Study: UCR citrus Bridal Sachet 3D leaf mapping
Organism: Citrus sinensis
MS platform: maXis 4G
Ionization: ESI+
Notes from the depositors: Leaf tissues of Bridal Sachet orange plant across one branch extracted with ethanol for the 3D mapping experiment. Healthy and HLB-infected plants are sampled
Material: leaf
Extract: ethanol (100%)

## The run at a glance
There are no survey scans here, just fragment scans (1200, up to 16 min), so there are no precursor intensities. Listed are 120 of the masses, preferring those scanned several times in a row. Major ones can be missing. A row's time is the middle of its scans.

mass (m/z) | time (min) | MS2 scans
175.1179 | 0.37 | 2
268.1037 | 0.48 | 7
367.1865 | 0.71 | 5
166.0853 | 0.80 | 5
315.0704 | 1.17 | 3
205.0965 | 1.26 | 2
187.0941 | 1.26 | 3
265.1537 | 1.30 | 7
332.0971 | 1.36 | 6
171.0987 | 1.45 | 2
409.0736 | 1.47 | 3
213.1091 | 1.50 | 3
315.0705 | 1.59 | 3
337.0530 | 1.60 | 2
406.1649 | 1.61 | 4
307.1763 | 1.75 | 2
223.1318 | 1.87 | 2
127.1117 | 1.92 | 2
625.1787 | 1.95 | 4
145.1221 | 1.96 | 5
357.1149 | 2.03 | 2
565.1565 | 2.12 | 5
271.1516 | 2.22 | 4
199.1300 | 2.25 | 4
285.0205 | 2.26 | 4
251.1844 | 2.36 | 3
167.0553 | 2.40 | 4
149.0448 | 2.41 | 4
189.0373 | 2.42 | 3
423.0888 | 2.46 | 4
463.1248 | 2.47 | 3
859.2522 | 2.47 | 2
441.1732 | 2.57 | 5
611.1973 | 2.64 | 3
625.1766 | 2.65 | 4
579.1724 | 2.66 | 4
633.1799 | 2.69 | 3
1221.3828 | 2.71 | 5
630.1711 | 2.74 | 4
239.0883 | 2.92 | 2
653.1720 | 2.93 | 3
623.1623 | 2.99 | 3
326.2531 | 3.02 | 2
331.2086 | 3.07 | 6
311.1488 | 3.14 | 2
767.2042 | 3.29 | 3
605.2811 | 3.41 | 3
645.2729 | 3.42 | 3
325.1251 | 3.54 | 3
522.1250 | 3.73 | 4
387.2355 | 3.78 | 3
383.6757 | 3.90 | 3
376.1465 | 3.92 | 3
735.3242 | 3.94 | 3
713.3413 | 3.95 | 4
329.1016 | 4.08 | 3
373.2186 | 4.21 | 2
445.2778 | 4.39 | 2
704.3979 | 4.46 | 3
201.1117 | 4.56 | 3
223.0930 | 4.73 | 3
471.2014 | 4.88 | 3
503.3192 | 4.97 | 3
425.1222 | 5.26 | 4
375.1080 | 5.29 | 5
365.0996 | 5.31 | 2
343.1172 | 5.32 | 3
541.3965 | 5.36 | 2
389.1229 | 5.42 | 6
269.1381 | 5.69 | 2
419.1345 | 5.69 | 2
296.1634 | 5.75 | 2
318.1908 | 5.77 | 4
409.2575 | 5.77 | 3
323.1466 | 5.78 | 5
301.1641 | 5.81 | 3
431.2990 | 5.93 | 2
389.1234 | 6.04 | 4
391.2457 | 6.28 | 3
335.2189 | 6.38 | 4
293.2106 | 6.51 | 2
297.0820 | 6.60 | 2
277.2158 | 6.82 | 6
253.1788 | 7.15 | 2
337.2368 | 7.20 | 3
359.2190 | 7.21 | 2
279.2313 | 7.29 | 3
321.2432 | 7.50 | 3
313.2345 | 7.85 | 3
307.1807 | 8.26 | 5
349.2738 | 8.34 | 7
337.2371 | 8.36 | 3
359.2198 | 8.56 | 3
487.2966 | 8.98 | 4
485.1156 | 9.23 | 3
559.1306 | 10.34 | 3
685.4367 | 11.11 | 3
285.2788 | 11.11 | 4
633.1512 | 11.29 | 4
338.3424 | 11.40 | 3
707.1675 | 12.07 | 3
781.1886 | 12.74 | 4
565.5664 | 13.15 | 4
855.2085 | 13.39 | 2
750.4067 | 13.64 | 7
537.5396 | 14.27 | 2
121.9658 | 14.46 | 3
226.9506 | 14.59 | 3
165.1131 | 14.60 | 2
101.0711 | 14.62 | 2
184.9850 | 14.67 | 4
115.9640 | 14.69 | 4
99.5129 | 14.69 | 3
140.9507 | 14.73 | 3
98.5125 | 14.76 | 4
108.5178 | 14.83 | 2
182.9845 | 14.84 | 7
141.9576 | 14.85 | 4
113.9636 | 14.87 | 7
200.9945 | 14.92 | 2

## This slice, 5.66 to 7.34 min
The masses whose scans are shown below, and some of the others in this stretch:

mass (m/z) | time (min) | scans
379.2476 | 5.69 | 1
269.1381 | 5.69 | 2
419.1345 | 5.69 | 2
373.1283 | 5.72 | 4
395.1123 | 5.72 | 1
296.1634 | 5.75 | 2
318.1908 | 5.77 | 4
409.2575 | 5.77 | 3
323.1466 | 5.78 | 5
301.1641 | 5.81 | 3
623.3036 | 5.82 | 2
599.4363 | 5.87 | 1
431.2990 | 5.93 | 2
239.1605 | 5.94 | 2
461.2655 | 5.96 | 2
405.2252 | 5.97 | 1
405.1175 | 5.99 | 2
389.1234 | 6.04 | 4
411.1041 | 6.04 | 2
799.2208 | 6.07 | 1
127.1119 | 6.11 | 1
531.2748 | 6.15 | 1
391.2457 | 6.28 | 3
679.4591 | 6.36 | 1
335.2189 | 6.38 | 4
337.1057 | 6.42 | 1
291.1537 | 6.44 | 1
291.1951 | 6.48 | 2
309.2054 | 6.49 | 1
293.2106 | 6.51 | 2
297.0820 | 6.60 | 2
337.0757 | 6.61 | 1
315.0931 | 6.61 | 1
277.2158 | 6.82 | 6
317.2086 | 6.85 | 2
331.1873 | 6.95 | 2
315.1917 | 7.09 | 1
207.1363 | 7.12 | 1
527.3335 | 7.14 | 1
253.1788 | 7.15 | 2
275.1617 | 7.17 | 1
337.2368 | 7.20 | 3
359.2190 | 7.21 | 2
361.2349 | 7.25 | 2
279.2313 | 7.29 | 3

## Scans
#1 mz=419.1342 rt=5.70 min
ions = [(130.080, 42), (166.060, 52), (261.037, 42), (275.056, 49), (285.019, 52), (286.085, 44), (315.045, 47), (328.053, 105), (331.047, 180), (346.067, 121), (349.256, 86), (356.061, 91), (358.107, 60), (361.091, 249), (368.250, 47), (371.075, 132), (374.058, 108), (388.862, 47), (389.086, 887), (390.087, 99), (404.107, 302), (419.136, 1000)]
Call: Likely formula C21H22O9 ([M+H]+, ion C21H23O9+). Confidence 0.99.
Peak assignments: 261.037 C13H9O6+; 275.056 C14H11O6+; 331.047 C16H11O8+; 361.091 C18H17O8+; 371.075 C19H15O8+; 389.086 C19H17O9+; 419.136 C21H23O9+ precursor
Structure candidates for C21H22O9 [M+H]+, most likely first: 0.07 7-Hydroxy-3,3',4',5,6,8-hexamethoxyflavone, COc1ccc(-c2oc3c(OC)c(O)c(OC)c(OC)c3c(=O)c2OC)cc1OC; 0.03 COc1ccc(-c2oc3c(OC)c(OC)c(OC)c(O)c3c(=O)c2OC)cc1OC; 0.90 not listed

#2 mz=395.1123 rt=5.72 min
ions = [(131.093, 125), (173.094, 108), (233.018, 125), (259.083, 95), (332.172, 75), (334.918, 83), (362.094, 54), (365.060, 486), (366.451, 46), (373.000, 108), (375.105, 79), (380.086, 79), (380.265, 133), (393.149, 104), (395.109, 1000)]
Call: Likely formula C20H20O7 ([M+Na]+, ion C20H20NaO7+). A better scan would help confirm this. Confidence 0.80.
Peak assignments: 259.083 C11H15O7+; 365.060 C18H14NaO7+; 395.109 C20H20NaO7+ precursor

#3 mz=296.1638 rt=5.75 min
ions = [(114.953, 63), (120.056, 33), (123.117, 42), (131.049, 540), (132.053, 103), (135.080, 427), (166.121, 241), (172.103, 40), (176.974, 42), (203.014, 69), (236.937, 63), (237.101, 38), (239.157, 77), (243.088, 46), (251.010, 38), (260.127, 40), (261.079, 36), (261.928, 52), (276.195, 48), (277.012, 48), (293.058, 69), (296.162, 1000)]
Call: Tentatively Herclavine, COc1ccc(CCN(C)C(=O)C=Cc2ccccc2)cc1 (C19H21NO2, [M+H]+). A better scan would help confirm this. Confidence 0.50.
Peak assignments: 123.117 C9H15+; 131.049 C9H7O+; 135.080 C9H11O+; 166.121 C10H16NO+; 296.162 C19H22NO2+ precursor
Structure candidates for C19H21NO2 [M+H]+, most likely first: 0.50 Herclavine, COc1ccc(CCN(C)C(=O)C=Cc2ccccc2)cc1; 0.05 CC(NC(=O)C=Cc1ccccc1)=C1C(=O)CC2C1C2(C)C; 0.45 not listed

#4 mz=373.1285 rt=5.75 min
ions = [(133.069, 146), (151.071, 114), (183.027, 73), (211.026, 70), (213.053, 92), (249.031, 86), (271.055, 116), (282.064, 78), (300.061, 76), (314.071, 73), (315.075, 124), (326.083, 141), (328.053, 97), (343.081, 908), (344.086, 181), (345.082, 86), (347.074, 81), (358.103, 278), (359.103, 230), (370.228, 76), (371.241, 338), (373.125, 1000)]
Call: Elutes with scan 2, and the two masses fit one molecule, C20H20O7, as [M+Na]+ there and [M+H]+ here. [M+H]+ of C20H20O7; a weak lead is Tangeritin, COc1ccc(-c2cc(=O)c3c(OC)c(OC)c(OC)c(OC)c3o2)cc1 or something close to it.

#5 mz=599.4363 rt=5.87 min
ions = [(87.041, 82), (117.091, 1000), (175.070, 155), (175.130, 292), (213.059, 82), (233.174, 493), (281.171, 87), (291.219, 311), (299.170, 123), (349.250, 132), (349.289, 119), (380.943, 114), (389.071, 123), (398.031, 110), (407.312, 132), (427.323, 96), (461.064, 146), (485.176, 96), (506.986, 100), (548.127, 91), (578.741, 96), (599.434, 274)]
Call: Tentatively PPG (10), CC(O)COC(C)COC(C)COC(C)COC(C)COC(C)COC(C)COC(C)COC(C)COC(C)CO (C30H62O11, [M+H]+).

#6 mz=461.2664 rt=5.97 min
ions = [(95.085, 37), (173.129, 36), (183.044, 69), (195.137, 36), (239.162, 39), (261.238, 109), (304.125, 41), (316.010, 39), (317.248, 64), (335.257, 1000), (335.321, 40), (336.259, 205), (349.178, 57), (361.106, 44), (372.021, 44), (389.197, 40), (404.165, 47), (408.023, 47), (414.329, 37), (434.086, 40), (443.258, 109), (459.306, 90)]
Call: Best ion formula, uncertain: C23H42O7P+. Confidence 0.80. Class: Glycerophospholipids.
Peak assignments: 183.044 C12H7O2+; 317.248 C21H33O2+; 335.257 C21H35O3+; 349.178 C16H30O6P+; 443.258 C23H40O6P+

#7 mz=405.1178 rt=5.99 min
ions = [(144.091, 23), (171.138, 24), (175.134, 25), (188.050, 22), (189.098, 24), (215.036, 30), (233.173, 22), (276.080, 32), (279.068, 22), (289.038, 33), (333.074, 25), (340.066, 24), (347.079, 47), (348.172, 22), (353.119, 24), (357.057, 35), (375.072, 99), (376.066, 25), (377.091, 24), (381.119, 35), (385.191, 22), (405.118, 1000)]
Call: Best ion formula, uncertain: C20H21O9+.

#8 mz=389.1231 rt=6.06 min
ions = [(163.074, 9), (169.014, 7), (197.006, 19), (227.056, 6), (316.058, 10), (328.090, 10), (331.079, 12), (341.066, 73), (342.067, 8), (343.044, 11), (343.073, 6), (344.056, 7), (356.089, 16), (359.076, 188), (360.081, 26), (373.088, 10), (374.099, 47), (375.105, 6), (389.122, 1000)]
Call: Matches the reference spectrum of 5-Demethylnobiletin. Formula C20H20O8, ion [M+H]+, structure c1(OC)c(OC)c(O)c2c(=O)cc(-c3ccc(OC)c(OC)c3)oc2c1OC.
Peak assignments: 163.074 C10H11O2+; 169.014 C7H5O5+; 197.006 C8H5O6+; 227.056 C10H11O6+; 331.079 C17H15O7+; 341.066 C18H13O7+; 359.076 C18H15O8+; 373.088 C19H17O8+; 389.122 C20H21O8+ precursor

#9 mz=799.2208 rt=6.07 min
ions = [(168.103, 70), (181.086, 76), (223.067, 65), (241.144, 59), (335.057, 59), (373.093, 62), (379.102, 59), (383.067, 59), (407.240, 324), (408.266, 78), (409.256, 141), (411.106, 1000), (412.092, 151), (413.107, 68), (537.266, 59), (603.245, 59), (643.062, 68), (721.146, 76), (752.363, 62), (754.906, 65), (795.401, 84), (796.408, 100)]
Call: Elutes with scan 8, and together they fit one molecule, C20H20O8, as [M+H]+ there and [2M+Na]+ here. That would make the ion C40H40NaO16+.
Peak assignments: 181.086 C10H13O3+; 241.144 C13H21O4+; 537.266 C35H37O5+; 643.062 C30H20NaO15+

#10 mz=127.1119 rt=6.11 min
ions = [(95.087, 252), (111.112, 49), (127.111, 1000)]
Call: Likely formula C8H14O ([M+H]+, ion C8H15O+). A better scan would help confirm this. Confidence 0.73.
Peak assignments: 95.087 C7H11+; 127.111 C8H15O+ precursor
Structure candidates for C8H14O [M+H]+, most likely first: 0.11 2-methyl-6-methylidenecyclohexan-1-ol, C=C1CCCC(C)C1O; 0.03 6-propan-2-yl-5-oxabicyclo[2.1.1]hexane, CC(C)C1C2CCC1O2; 0.03 4-methoxy-5-methylcyclohexene, COC1CC=CCC1C; 0.83 not listed

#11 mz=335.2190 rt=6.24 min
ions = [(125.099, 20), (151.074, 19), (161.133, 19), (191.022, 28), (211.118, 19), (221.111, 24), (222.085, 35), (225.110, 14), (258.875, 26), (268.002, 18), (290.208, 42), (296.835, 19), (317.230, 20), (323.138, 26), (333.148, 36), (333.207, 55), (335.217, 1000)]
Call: Best ion formula, uncertain: C18H32NaO4+. A better scan would help confirm this.

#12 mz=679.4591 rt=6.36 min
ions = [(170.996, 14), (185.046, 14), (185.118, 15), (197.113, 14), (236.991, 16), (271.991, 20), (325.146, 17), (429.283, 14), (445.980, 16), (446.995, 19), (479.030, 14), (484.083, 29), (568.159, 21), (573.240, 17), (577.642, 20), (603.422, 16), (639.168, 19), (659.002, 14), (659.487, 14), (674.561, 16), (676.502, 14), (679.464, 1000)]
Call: Best ion formula, uncertain: C33H68NaO12+. Another ion of the same compound would help confirm this.

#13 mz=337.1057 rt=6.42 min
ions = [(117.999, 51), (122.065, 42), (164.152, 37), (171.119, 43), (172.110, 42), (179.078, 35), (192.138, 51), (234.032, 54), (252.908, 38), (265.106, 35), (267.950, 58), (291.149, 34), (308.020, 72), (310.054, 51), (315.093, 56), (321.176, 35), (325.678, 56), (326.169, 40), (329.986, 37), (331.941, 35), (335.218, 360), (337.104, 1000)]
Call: Best ion formula, uncertain: C18H18NaO5+. Another ion of the same compound would help confirm this.

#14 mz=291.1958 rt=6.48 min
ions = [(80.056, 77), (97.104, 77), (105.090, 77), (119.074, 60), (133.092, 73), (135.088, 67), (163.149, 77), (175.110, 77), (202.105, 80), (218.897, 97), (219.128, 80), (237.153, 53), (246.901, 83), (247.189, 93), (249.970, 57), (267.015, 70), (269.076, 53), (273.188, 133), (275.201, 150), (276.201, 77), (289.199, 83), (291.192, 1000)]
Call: The ion is C18H27O3+. A better scan would help confirm this.

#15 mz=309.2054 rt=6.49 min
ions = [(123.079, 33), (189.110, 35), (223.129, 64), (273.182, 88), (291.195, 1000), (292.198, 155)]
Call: Best ion formula, uncertain: C18H29O4+. Confidence 0.57.
Peak assignments: 273.182 C18H25O2+; 291.195 C18H27O3+

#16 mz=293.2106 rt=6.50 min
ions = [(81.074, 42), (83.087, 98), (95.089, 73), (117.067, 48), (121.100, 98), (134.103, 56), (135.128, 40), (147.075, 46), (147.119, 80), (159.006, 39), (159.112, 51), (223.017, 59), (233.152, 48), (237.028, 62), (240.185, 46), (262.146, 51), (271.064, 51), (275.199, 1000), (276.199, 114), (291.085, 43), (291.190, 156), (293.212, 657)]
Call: Likely formula C18H28O3 ([M+H]+, ion C18H29O3+). Confidence 0.76.
Peak assignments: 121.100 C9H13+; 233.152 C15H21O2+; 275.199 C18H27O2+; 293.212 C18H29O3+ precursor

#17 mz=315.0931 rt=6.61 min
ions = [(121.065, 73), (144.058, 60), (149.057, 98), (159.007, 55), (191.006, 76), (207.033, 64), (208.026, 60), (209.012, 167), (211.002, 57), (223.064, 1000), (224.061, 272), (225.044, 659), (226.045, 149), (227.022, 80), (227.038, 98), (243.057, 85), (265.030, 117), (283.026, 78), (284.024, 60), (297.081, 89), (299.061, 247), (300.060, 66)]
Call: Likely siloxane background ion. Confidence 0.95.

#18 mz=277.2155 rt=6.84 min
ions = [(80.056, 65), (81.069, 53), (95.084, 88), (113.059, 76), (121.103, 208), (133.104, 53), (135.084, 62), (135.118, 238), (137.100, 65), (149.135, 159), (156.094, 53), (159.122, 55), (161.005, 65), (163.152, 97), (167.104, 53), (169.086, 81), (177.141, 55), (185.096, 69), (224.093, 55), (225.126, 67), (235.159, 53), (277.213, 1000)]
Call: Best ion formula, uncertain: C18H29O2+.

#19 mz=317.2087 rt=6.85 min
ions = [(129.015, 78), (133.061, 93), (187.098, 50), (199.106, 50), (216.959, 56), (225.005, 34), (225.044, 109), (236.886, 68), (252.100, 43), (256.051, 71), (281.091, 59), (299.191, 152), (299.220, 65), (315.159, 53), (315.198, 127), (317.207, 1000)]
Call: Best ion formula, uncertain: C20H29O3+. A better scan would help confirm this.

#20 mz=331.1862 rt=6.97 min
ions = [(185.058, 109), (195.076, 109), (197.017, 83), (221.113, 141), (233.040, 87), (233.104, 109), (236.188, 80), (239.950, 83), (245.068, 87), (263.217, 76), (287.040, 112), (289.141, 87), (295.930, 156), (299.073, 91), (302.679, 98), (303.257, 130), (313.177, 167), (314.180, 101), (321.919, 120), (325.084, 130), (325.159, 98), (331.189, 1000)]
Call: Best ion formula, uncertain: C18H28NaO4+. Another ion of the same compound would help confirm this.

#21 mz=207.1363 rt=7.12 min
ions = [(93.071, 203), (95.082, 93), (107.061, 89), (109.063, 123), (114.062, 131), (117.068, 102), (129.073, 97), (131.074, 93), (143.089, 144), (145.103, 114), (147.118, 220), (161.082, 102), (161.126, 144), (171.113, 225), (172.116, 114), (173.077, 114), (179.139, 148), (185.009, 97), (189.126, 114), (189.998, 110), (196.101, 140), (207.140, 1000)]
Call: Neutral losses: H2O to 189.126.

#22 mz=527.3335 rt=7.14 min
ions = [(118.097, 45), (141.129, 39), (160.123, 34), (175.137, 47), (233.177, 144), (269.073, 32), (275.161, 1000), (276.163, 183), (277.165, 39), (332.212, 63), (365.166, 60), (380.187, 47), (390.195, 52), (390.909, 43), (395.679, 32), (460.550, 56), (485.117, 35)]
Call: The ion is C30H48NaO6+. A better scan would help confirm this. Confidence 0.93.

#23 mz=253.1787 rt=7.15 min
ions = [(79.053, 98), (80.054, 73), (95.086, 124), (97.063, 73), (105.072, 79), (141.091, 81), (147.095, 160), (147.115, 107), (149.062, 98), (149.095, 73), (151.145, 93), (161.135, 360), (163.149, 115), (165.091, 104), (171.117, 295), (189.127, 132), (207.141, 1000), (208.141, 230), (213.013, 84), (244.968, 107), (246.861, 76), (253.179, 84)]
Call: Best ion formula, uncertain: C15H25O3+. Much of the strong signal is not assigned to this ion.

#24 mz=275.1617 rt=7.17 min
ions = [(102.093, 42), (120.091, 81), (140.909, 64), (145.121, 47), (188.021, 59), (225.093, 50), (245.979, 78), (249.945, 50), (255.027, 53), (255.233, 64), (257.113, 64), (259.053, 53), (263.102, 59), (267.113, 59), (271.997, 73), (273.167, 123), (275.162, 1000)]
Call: Best ion formula, uncertain: C15H24NaO3+. Another ion of the same compound would help confirm this.

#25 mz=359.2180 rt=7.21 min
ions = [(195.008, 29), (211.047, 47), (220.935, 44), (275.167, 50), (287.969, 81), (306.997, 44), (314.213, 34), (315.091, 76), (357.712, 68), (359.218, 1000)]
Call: Best ion formula, uncertain: C22H31O4+. A better scan would help confirm this.

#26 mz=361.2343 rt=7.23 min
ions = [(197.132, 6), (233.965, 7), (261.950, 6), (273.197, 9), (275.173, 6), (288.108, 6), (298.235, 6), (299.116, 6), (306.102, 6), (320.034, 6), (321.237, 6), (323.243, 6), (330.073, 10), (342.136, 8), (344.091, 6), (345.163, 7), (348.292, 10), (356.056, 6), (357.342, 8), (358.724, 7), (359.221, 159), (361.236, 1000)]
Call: Best ion formula, uncertain: C20H34NaO4+. A better scan would help confirm this.

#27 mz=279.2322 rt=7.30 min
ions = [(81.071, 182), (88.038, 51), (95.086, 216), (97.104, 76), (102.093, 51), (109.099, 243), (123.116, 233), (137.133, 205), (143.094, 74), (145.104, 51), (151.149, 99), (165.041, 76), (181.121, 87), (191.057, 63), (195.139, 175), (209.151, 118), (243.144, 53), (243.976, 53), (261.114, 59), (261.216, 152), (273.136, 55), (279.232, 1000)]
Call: The ion is C18H31O2+.

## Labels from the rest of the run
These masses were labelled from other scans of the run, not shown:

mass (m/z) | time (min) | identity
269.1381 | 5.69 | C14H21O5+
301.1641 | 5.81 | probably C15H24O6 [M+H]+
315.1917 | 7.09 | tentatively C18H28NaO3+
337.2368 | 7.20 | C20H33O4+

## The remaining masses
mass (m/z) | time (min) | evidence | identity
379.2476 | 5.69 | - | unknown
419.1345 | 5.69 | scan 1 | probably C21H22O9 [M+H]+
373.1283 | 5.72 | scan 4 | tentatively Tangeritin or an isomer, C20H20O7 [M+H]+
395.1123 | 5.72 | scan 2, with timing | probably [M+Na]+ of the molecule that gives 373.1283 (tentatively Tangeritin or an isomer)
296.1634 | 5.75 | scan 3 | tentatively Herclavine, C19H21NO2 [M+H]+
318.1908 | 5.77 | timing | probably [M+NH4]+ of the molecule that gives 301.1641 (C15H24O6)
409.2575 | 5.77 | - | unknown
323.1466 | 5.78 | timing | probably [M+Na]+ of the molecule that gives 301.1641 (C15H24O6)
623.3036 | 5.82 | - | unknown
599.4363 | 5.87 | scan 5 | tentatively PPG (10), C30H62O11 [M+H]+, usually a lab contaminant
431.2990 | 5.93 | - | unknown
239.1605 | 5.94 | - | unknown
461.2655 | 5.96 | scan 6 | tentatively C23H42O7P+
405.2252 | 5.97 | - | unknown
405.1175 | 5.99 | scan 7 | tentatively C20H21O9+
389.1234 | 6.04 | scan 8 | putatively 5-Demethylnobiletin, C20H20O8 [M+H]+
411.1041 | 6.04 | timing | probably [M+Na]+ of the molecule that gives 389.1234 (putatively 5-Demethylnobiletin)
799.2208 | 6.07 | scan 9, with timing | probably [2M+Na]+ of the molecule that gives 389.1234 (putatively 5-Demethylnobiletin)
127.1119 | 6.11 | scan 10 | probably C8H14O [M+H]+
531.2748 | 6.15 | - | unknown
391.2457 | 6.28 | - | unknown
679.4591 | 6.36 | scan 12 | tentatively C33H68NaO12+
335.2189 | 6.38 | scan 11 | tentatively C18H32NaO4+
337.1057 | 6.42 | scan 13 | tentatively C18H18NaO5+
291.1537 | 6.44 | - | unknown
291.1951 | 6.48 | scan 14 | probably C18H27O3+
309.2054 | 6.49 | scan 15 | tentatively C18H29O4+
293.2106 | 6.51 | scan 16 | probably C18H28O3 [M+H]+
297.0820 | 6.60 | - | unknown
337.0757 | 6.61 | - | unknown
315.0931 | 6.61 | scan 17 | probably a siloxane background ion
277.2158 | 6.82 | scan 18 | tentatively C18H29O2+
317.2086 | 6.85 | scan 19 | tentatively C20H29O3+
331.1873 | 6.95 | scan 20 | tentatively C18H28NaO4+
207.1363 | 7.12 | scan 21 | unknown
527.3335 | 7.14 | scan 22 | probably C30H48NaO6+
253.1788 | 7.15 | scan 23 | tentatively C15H25O3+ (the spectrum may be mixed)
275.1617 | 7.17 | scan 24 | tentatively C15H24NaO3+
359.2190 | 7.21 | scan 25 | tentatively C22H31O4+
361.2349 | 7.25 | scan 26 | tentatively C20H34NaO4+
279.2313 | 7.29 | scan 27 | probably C18H31O2+

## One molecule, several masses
- At 5.72 min, 2 masses probably come from one molecule, tentatively Tangeritin or an isomer (C20H20O7): 373.1283 [M+H]+ and 395.1123 [M+Na]+.
- At 5.81 min, 3 masses probably come from one molecule, C15H24O6: 301.1641 [M+H]+, 323.1466 [M+Na]+ and 318.1908 [M+NH4]+.
- At 6.04 min, 3 masses probably come from one molecule, putatively 5-Demethylnobiletin (C20H20O8): 389.1234 [M+H]+, 411.1041 [M+Na]+ and 799.2208 [2M+Na]+.